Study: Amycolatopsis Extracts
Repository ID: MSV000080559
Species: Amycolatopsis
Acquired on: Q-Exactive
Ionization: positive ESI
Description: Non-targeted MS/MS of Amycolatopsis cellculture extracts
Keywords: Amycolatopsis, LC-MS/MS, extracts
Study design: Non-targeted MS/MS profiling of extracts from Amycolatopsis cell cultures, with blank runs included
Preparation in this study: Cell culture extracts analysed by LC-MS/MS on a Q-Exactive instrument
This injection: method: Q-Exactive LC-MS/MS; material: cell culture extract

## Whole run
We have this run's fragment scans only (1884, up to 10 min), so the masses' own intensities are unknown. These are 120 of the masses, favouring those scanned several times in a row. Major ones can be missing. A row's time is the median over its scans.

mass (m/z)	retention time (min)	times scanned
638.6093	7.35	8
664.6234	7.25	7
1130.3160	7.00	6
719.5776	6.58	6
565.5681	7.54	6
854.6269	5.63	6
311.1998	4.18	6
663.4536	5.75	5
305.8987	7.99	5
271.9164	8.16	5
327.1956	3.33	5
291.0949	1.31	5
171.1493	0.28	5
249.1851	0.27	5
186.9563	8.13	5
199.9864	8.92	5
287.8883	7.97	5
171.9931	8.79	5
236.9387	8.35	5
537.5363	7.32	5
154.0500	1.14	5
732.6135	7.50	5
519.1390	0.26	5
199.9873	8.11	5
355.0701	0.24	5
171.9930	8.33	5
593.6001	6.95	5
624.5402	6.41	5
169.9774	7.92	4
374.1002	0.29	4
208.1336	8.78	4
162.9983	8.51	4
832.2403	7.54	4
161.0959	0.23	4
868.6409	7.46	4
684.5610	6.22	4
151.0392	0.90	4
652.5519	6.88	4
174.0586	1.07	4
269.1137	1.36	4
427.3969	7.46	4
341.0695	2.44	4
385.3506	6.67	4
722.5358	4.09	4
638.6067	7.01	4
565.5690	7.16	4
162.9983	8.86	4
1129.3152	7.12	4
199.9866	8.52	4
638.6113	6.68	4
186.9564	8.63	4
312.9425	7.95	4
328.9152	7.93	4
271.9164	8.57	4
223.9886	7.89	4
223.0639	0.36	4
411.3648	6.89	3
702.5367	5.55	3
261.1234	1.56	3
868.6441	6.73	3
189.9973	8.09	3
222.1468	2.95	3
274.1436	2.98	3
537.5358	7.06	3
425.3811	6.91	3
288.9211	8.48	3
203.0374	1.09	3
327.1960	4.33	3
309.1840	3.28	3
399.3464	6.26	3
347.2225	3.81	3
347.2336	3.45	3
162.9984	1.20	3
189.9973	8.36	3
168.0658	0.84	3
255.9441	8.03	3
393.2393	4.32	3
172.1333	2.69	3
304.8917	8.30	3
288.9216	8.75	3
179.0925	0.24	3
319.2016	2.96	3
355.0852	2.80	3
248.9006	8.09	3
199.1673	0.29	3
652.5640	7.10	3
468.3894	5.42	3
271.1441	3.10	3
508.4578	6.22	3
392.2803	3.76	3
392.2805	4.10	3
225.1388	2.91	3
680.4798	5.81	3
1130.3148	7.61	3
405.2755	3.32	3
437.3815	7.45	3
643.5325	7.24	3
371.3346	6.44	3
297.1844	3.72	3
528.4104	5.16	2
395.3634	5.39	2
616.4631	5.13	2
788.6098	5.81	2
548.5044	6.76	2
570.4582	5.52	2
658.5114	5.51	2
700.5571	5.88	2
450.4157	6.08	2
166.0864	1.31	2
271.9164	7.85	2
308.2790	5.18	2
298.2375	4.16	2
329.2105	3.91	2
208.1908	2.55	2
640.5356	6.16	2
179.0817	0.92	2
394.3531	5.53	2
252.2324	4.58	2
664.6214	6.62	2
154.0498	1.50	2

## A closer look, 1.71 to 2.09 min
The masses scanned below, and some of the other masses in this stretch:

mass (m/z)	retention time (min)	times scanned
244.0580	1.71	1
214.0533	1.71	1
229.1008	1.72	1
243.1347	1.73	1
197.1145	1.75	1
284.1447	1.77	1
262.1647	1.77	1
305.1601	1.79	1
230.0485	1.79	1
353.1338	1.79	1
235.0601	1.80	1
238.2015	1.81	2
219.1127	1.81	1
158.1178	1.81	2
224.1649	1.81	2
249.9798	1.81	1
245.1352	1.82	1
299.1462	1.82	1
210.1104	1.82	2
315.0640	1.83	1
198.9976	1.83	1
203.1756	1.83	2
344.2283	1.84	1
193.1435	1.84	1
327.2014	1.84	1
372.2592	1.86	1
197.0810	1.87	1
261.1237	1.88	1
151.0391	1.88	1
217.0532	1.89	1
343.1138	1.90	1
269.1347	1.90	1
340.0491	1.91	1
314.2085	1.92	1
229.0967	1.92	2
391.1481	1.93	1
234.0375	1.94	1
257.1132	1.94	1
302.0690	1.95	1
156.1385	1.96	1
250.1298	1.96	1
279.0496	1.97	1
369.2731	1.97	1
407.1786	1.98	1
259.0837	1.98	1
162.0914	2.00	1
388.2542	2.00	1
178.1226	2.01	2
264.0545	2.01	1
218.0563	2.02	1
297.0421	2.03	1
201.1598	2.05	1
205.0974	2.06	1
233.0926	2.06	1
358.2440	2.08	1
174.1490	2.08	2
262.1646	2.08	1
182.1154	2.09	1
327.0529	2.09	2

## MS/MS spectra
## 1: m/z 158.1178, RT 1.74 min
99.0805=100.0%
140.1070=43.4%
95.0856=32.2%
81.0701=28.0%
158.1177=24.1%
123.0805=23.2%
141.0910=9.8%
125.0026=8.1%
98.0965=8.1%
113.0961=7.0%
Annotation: Composition C8H16NO2+; not identified further.
Peaks:
81.0701 C6H9+
95.0856 C7H11+
98.0965 C6H12N+
99.0805 C6H11O+
113.0961 C7H13O+
123.0805 C8H11O+
140.1070 C8H14NO+
141.0910 C8H13O2+
158.1177 C8H16NO2+ (precursor)

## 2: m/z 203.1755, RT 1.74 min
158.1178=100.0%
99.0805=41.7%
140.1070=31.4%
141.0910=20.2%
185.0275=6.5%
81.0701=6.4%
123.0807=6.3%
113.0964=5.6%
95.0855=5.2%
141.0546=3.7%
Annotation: Ion formula probably C10H23N2O2+.
Chance of each structure for C10H19NO2 [M+NH4]+:
Atagabalin, CC1CC(CN)(CC(=O)O)CC1C 20%
none of these 80%
Peaks:
81.0701 C6H9+
95.0855 C7H11+
99.0805 C6H11O+
113.0964 C7H13O+
140.1070 C8H14NO+
158.1178 C8H16NO2+

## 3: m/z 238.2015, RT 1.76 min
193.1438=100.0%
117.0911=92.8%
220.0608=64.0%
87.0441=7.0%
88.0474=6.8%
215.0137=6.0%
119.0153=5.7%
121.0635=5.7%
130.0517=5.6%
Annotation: Ion formula probably C11H28NO4+. Class: Organooxygen compounds.
Chance of each structure for C11H24O4 [M+NH4]+:
1-[1-(1-ethoxypropan-2-yloxy)propan-2-yloxy]propan-2-ol, CCOCC(C)OCC(C)OCC(C)O 12%
3-[3-(3-ethoxypropoxy)propoxy]propan-1-ol, CCOCCCOCCCOCCCO 5%
none of these 83%
Peaks:
87.0441 C4H7O2+
117.0911 C6H13O2+
193.1438 C9H21O4+

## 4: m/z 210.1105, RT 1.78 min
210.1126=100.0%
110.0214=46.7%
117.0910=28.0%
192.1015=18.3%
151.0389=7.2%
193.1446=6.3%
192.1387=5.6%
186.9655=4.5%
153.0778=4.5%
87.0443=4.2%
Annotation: By mass alone: 87.0443 C4H7O2+. Formula: undetermined. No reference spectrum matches.

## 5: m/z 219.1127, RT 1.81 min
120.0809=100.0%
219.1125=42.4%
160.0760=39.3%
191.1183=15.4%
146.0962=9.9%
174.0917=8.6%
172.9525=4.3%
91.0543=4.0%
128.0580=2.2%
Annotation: Likely formula C12H14N2O2 ([M+H]+, ion C12H15N2O2+). Class: Carboxylic acids and derivatives.
Chance of each structure for C12H14N2O2 [M+H]+:
Cyclo(L-Phe-Ala), CC1NC(=O)C(Cc2ccccc2)NC1=O 31%
none of these 69%
Peaks:
91.0543 C7H7+
120.0809 C8H10N+
146.0962 C10H12N+
160.0760 C10H10NO+
174.0917 C11H12NO+
191.1183 C11H15N2O+
219.1125 C12H15N2O2+ (precursor)

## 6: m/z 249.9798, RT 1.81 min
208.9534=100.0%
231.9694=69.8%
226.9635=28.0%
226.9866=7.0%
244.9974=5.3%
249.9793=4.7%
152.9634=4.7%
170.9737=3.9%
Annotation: Mass differences fit H2O to 231.9694. Formula: undetermined. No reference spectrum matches.

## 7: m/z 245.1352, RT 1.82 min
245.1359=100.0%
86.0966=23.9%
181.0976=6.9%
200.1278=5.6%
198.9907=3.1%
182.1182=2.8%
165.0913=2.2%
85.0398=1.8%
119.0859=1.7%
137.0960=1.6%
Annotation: By mass alone: 119.0859 C9H11+. Formula: undetermined. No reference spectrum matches.

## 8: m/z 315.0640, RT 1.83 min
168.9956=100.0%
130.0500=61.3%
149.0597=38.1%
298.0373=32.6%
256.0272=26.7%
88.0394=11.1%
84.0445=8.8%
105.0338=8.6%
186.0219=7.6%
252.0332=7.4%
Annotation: Likely formula C12H14N2O6S ([M+H]+, ion C12H15N2O6S+). Class: Carboxylic acids and derivatives.
Peaks:
84.0445 C4H6NO+
88.0394 C3H6NO2+
105.0338 C7H5O+
130.0500 C5H8NO3+
149.0597 C9H9O2+
168.9956 C7H5O3S+
186.0219 C7H8NO3S+
252.0332 C11H10NO4S+
256.0272 C10H10NO5S+
298.0373 C12H12NO6S+

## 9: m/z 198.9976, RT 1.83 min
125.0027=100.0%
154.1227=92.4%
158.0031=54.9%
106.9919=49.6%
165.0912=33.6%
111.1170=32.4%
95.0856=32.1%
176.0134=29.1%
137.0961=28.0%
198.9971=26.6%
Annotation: Formula: undetermined. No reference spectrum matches.

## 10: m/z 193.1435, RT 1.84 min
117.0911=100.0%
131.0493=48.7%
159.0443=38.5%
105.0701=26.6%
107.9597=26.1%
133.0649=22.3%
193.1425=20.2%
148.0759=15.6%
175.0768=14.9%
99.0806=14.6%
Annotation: Likely formula C9H20O4 ([M+H]+, ion C9H21O4+). Much of the strong signal is not assigned to this ion.

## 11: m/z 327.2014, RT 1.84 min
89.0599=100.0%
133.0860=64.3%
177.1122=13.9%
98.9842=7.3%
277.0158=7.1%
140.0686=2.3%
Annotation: [M+H]+ of C14H30O8, probably heptaethylene glycol, OCCOCCOCCOCCOCCOCCOCCO. Class: Organooxygen compounds.
Chance of each structure for C14H30O8 [M+H]+:
heptaethylene glycol, OCCOCCOCCOCCOCCOCCOCCO 80%
none of these 20%
Peaks:
89.0599 C4H9O2+ (piece *CCOCCO)
133.0860 C6H13O3+ (piece *CCOCCOCCO)
177.1122 C8H17O4+ (piece *CCOCCOCCOCCO)

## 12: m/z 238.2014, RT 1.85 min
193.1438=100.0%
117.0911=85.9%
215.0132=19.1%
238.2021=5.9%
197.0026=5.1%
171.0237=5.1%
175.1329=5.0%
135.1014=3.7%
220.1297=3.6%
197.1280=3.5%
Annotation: Ion formula probably C11H28NO4+. Class: Organooxygen compounds.
Chance of each structure for C11H24O4 [M+NH4]+:
1-[1-(1-ethoxypropan-2-yloxy)propan-2-yloxy]propan-2-ol, CCOCC(C)OCC(C)OCC(C)O 12%
3-[3-(3-ethoxypropoxy)propoxy]propan-1-ol, CCOCCCOCCCOCCCO 5%
none of these 83%
Peaks:
117.0911 C6H13O2+
175.1329 C9H19O3+
193.1438 C9H21O4+
238.2021 C11H28NO4+ (precursor)

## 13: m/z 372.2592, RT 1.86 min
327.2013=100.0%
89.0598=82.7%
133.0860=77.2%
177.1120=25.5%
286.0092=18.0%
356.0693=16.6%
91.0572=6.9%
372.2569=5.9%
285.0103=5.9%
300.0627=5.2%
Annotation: Likely formula C16H34O8 ([M+NH4]+, ion C16H38NO8+). Class: Organooxygen compounds.
Peaks:
89.0598 C4H9O2+
133.0860 C6H13O3+
177.1120 C8H17O4+
327.2013 C14H31O8+
372.2569 C16H38NO8+ (precursor)

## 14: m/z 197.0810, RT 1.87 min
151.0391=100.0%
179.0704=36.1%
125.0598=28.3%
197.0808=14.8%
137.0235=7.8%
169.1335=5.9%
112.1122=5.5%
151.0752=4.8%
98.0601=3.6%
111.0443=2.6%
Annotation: [M+H]+ of C10H12O4; best candidate, uncertain: beta-Hydroxypropiovanillone, COc1cc(C(=O)CCO)ccc1O. Class: Organooxygen compounds.
Chance of each structure for C10H12O4 [M+H]+:
beta-Hydroxypropiovanillone, COc1cc(C(=O)CCO)ccc1O 58%
3-hydroxy-1-(3-hydroxy-4-methoxyphenyl)propan-1-one, COc1ccc(C(=O)CCO)cc1O 3%
none of these 39%
Peaks:
125.0598 C7H9O2+
137.0235 C7H5O3+
151.0391 C8H7O3+
151.0752 C9H11O2+
179.0704 C10H11O3+
197.0808 C10H13O4+ (precursor)

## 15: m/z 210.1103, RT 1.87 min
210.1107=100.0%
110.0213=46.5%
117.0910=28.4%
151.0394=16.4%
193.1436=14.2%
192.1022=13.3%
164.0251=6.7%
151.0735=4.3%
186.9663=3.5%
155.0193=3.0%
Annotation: Likely formula C9H17NO3 ([M+Na]+, ion C9H17NNaO3+).
Peaks:
110.0213 C3H5NNaO2+
117.0910 C6H13O2+
151.0735 C7H12NaO2+
210.1107 C9H17NNaO3+ (precursor)

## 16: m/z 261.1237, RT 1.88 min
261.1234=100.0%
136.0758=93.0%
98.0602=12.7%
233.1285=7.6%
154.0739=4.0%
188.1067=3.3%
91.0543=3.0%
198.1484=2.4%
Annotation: C14H16N2O3, [M+H]+: cyclo(tyrosyl-prolyl) or an isomer (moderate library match). O=C1C(Cc2ccc(O)cc2)N=C(O)C2CCCN12. Class: Carboxylic acids and derivatives.
Peaks:
98.0602 C5H8NO+
136.0758 C8H10NO+
188.1067 C12H14NO+
233.1285 C13H17N2O2+
261.1234 C14H17N2O3+ (precursor)

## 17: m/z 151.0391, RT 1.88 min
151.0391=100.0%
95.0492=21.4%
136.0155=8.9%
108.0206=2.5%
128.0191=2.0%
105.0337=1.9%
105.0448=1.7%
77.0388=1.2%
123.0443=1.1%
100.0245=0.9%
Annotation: Composition C8H7O3+; not identified further. Possibly formed in the source.
Peaks:
77.0388 C6H5+
95.0492 C6H7O+
105.0337 C7H5O+
108.0206 C6H4O2+•
123.0443 C7H7O2+
136.0155 C7H4O3+•
151.0391 C8H7O3+ (precursor)

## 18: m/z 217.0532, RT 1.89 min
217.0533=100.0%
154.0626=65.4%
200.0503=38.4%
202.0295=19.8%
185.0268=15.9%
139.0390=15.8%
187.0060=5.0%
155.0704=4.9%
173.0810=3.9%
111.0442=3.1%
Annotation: Likely formula C9H12O4S ([M+H]+, ion C9H13O4S+). Class: Phenols.
Peaks:
111.0442 C6H7O2+
139.0390 C7H7O3+
154.0626 C8H10O3+•
155.0704 C8H11O3+
173.0810 C8H13O4+
185.0268 C8H9O3S+
187.0060 C7H7O4S+
200.0503 C9H12O3S+•
202.0295 C8H10O4S+•
217.0533 C9H13O4S+ (precursor)

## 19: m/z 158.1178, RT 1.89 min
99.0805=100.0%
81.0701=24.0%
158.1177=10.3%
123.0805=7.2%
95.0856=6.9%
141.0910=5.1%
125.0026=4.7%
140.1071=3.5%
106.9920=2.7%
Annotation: Composition C8H16NO2+; not identified further.
Peaks:
81.0701 C6H9+
95.0856 C7H11+
99.0805 C6H11O+
123.0805 C8H11O+
141.0910 C8H13O2+
158.1177 C8H16NO2+ (precursor)

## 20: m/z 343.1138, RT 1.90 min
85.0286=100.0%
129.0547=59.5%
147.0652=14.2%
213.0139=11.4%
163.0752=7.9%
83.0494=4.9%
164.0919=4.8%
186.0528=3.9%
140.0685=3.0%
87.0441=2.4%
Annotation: Likely formula C14H15NO8 ([M+NH4]+, ion C14H19N2O8+).
Chance of each structure for C14H15NO8 [M+NH4]+:
CC1OC(Oc2cccc3c(=O)[nH]c(=O)oc23)C(O)C(O)C1O 27%
none of these 73%
Peaks:
83.0494 C5H7O+
85.0286 C4H5O2+
129.0547 C6H9O3+
147.0652 C6H11O4+
163.0752 C10H11O2+
164.0919 C6H14NO4+
213.0139 C7H5N2O6+

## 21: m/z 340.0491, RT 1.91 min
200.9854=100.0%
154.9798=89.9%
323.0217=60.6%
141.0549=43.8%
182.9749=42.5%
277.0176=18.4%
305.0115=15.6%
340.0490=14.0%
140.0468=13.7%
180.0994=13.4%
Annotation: Mass differences fit NH3 to 323.0217, H2O + NH3 to 305.0115. Tentative formulas, best first: C14H14NO7S+, score 0.79. If C14H14NO7S+: assigned product ions: 323.0217 C14H11O7S+, 305.0115 C14H9O6S+, 277.0176 C13H9O5S+, 200.9854 C7H5O5S+, 141.0549 C7H9O3+. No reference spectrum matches.

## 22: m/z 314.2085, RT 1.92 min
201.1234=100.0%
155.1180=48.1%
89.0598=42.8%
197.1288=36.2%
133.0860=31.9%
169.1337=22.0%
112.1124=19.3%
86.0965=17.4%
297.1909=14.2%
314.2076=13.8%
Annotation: Likely formula C15H27N3O4 ([M+H]+, ion C15H28N3O4+).
Chance of each structure for C15H27N3O4 [M+H]+:
CC(C)CC(N)C(=O)N1CCC(C(=O)NC(C)C(=O)O)CC1 11%
none of these 89%
Peaks:
86.0965 C5H12N+
112.1124 C7H14N+
155.1180 C8H15N2O+
169.1337 C9H17N2O+
197.1288 C10H17N2O2+
201.1234 C9H17N2O3+
314.2076 C15H28N3O4+ (precursor)

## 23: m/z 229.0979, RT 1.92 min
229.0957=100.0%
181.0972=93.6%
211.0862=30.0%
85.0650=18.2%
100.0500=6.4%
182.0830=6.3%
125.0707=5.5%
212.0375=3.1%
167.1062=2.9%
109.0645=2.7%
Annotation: Composition C13H13N2O2+; not identified further.

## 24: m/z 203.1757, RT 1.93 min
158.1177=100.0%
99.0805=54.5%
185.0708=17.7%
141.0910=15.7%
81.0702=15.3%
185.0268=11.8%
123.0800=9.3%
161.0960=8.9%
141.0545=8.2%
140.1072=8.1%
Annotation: Ion formula probably C10H23N2O2+.
Chance of each structure for C10H19NO2 [M+NH4]+:
Atagabalin, CC1CC(CN)(CC(=O)O)CC1C 20%
none of these 80%
Peaks:
81.0702 C6H9+
99.0805 C6H11O+
140.1072 C8H14NO+
158.1177 C8H16NO2+

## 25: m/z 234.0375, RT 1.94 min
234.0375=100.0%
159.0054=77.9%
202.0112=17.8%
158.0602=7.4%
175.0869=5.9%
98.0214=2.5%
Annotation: Likely formula C9H9NO5 ([M+Na]+, ion C9H9NNaO5+). Class: Benzene and substituted derivatives.
Chance of each structure for C9H9NO5 [M+Na]+:
COC(=O)NC(=O)c1cccc(O)c1O (in silico) 13%
none of these 87%
Peaks:
159.0054 C7H4NaO3+
202.0112 C8H5NNaO4+
234.0375 C9H9NNaO5+ (precursor)

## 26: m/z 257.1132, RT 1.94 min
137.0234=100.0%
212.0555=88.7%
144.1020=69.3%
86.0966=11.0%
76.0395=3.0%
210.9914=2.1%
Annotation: Ion formula probably C11H17N2O5+.
Peaks:
86.0966 C5H12N+
137.0234 C7H5O3+
144.1020 C7H14NO2+
212.0555 C9H10NO5+

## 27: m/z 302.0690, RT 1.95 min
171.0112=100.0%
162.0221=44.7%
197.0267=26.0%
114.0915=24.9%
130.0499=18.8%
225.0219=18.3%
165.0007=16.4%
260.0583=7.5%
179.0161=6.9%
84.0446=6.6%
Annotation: Likely formula C12H15NO6S ([M+H]+, ion C12H16NO6S+). Class: Carboxylic acids and derivatives.
Peaks:
84.0446 C4H6NO+
114.0915 C6H12NO+
130.0499 C5H8NO3+
162.0221 C5H8NO3S+
165.0007 C8H5O2S+
171.0112 C7H7O3S+
179.0161 C9H7O2S+
197.0267 C9H9O3S+
225.0219 C10H9O4S+
260.0583 C10H14NO5S+

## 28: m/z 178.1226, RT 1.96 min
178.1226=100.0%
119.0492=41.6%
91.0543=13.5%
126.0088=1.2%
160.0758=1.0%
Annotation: Composition C11H16NO+; not identified further.
Chance of each structure for C11H16NO [M]+:
trimethyl(phenacyl)azanium, C[N+](C)(C)CC(=O)c1ccccc1 19%
[(E)-2-(4-hydroxyphenyl)ethenyl]-trimethylazanium, C[N+](C)(C)C=Cc1ccc(O)cc1 6%
trimethyl-(4-methylbenzoyl)azanium, Cc1ccc(C(=O)[N+](C)(C)C)cc1 6%
(2-formylphenyl)methyl-trimethylazanium, C[N+](C)(C)Cc1ccccc1C=O 4%
none of these 65%
Peaks:
91.0543 C7H7+
119.0492 C8H7O+
178.1226 C11H16NO+ (precursor)

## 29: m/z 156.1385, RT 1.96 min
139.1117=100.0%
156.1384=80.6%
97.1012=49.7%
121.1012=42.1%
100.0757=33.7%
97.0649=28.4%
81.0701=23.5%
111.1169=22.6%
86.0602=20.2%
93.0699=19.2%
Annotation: Composition C9H18NO+; not identified further.
Peaks:
81.0701 C6H9+
86.0602 C4H8NO+
93.0699 C7H9+
97.0649 C6H9O+
97.1012 C7H13+
100.0757 C5H10NO+
111.1169 C8H15+
121.1012 C9H13+
139.1117 C9H15O+
156.1384 C9H18NO+ (precursor)

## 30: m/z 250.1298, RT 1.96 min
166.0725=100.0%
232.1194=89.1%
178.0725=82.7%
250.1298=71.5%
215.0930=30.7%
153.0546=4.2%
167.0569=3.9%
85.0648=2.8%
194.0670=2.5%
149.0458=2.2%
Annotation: Likely formula C11H15N5O2 ([M+H]+, ion C11H16N5O2+). Class: Imidazopyrimidines.
Chance of each structure for C11H15N5O2 [M+H]+:
4-[(2-methoxy-7H-purin-6-yl)amino]-2-methylbut-2-en-1-ol, COc1nc(NCC=C(C)CO)c2ncnc-2[nH]1 (in silico) 19%
none of these 81%
Peaks:
166.0725 C6H8N5O+
178.0725 C7H8N5O+
215.0930 C11H11N4O+
232.1194 C11H14N5O+
250.1298 C11H16N5O2+ (precursor)

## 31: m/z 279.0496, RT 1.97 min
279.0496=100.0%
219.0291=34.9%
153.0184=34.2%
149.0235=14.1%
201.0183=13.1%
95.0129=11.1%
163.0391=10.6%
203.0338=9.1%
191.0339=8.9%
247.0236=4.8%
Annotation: Likely formula C13H10O7 ([M+H]+, ion C13H11O7+).
Chance of each structure for C13H10O7 [M+H]+:
COC(=O)C=CC(O)=C1C(=O)Oc2cc(O)c(O)cc21 14%
COC(=O)c1cc(O)c(=O)c2c(O)c(O)c(O)cc2c1 (in silico) 7%
methyl 8-acetyl-5,7-dihydroxy-2-oxochromene-4-carboxylate, COC(=O)c1cc(=O)oc2c(C(C)=O)c(O)cc(O)c12 6%
none of these 73%
Peaks:
95.0129 C5H3O2+
149.0235 C8H5O3+
153.0184 C7H5O4+
163.0391 C9H7O3+
191.0339 C10H7O4+
203.0338 C11H7O4+
219.0291 C11H7O5+
247.0236 C12H7O6+
279.0496 C13H11O7+ (precursor)

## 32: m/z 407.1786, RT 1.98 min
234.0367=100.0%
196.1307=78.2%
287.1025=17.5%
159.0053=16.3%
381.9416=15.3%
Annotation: Tentative formulas, best first: C18H28N2NaO7+, score 0.08. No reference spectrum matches.

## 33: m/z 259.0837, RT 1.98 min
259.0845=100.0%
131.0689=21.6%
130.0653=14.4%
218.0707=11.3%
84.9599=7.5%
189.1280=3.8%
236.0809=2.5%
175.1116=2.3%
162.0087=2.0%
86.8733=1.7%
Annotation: Ion formula probably C12H11N4O3+. This ion alone may not settle the call.

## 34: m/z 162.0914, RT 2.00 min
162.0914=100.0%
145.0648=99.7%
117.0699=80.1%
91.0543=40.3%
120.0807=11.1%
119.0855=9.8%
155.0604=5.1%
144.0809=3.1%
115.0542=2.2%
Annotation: Likely formula C10H11NO ([M+H]+, ion C10H12NO+).
Chance of each structure for C10H11NO [M+H]+:
4-phenylpyrrolidin-2-one, O=C1CC(c2ccccc2)CN1 5%
4-phenylbut-3-enamide, NC(=O)CC=Cc1ccccc1 4%
5-phenylpyrrolidin-2-one, O=C1CCC(c2ccccc2)N1 3%
3-(2-methylphenyl)prop-2-enamide, Cc1ccccc1C=CC(N)=O 3%
none of these 85%
Peaks:
91.0543 C7H7+
117.0699 C9H9+
119.0855 C9H11+
120.0807 C8H10N+
145.0648 C10H9O+
162.0914 C10H12NO+ (precursor)

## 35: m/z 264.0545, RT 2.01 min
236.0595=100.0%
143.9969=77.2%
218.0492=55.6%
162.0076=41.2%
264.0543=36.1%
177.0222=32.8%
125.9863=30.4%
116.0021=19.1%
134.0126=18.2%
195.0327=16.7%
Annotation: Mass differences fit CO to 236.0595, CH2O2 to 218.0492. Tentative formulas, best first: C12H11ClN3O2+, score 0.24. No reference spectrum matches.

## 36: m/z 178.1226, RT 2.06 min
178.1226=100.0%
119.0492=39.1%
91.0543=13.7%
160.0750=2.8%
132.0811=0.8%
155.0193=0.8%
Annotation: Composition C11H16NO+; not identified further.
Peaks:
91.0543 C7H7+
119.0492 C8H7O+
178.1226 C11H16NO+ (precursor)

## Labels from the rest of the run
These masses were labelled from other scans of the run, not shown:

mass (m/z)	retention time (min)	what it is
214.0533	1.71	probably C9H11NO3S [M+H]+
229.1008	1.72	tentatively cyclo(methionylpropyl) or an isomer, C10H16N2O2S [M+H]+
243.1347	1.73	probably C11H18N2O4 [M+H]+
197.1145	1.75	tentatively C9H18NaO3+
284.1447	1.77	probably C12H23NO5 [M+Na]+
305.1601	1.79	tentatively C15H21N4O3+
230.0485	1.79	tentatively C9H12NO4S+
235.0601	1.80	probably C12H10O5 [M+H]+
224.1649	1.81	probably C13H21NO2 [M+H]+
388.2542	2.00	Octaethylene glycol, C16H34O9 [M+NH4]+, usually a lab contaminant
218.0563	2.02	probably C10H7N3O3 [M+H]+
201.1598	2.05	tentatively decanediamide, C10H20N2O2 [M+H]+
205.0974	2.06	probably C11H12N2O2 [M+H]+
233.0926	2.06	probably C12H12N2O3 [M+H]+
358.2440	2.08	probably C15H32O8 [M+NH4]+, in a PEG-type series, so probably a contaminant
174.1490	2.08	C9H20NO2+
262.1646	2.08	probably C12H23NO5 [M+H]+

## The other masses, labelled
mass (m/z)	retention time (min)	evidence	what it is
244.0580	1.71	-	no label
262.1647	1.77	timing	probably [M+H]+ of the molecule that gives 284.1447 (C12H23NO5)
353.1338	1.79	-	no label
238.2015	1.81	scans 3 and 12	tentatively C11H28NO4+
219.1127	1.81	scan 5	probably C12H14N2O2 [M+H]+
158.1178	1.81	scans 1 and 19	C8H16NO2+
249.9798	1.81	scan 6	no label
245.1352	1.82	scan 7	no label
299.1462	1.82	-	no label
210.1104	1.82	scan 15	probably C9H17NO3 [M+Na]+
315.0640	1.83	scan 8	probably C12H14N2O6S [M+H]+
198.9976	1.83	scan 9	no label
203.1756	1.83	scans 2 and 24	tentatively C10H23N2O2+
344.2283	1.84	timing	probably [M+NH4]+ of the molecule that gives 327.2014 (likely heptaethylene glycol), usually a lab contaminant
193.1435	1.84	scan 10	probably C9H20O4 [M+H]+ (the spectrum may be mixed)
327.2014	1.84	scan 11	likely heptaethylene glycol, C14H30O8 [M+H]+, usually a lab contaminant
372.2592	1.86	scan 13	probably C16H34O8 [M+NH4]+
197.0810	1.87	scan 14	tentatively beta-Hydroxypropiovanillone, C10H12O4 [M+H]+
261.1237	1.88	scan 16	tentatively cyclo(tyrosyl-prolyl) or an isomer, C14H16N2O3 [M+H]+
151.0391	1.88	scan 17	C8H7O3+
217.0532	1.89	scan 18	probably C9H12O4S [M+H]+
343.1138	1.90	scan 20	probably C14H15NO8 [M+NH4]+
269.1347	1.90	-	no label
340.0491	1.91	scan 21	no label
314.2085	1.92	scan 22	probably C15H27N3O4 [M+H]+
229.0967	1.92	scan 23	probably C13H13N2O2+
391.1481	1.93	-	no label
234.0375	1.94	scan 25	probably C9H9NO5 [M+Na]+
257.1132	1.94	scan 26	tentatively C11H17N2O5+
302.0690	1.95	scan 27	probably C12H15NO6S [M+H]+
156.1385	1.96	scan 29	C9H18NO+
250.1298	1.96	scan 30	probably C11H15N5O2 [M+H]+
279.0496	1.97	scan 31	probably C13H10O7 [M+H]+
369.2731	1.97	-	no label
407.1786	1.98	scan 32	no label
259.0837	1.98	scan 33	tentatively C12H11N4O3+
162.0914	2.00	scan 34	probably C10H11NO [M+H]+
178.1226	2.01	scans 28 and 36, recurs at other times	C11H16NO+ (perhaps background, or a peak's tail)
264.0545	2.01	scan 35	no label
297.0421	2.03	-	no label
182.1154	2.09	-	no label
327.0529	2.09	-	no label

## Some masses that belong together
- At 1.77 min, 2 masses probably come from one molecule, C12H23NO5: 284.1447 [M+Na]+ and 262.1647 [M+H]+.
- At 1.84 min, 2 masses probably come from one molecule, likely heptaethylene glycol (C14H30O8), usually a lab contaminant: 327.2014 [M+H]+ and 344.2283 [M+NH4]+.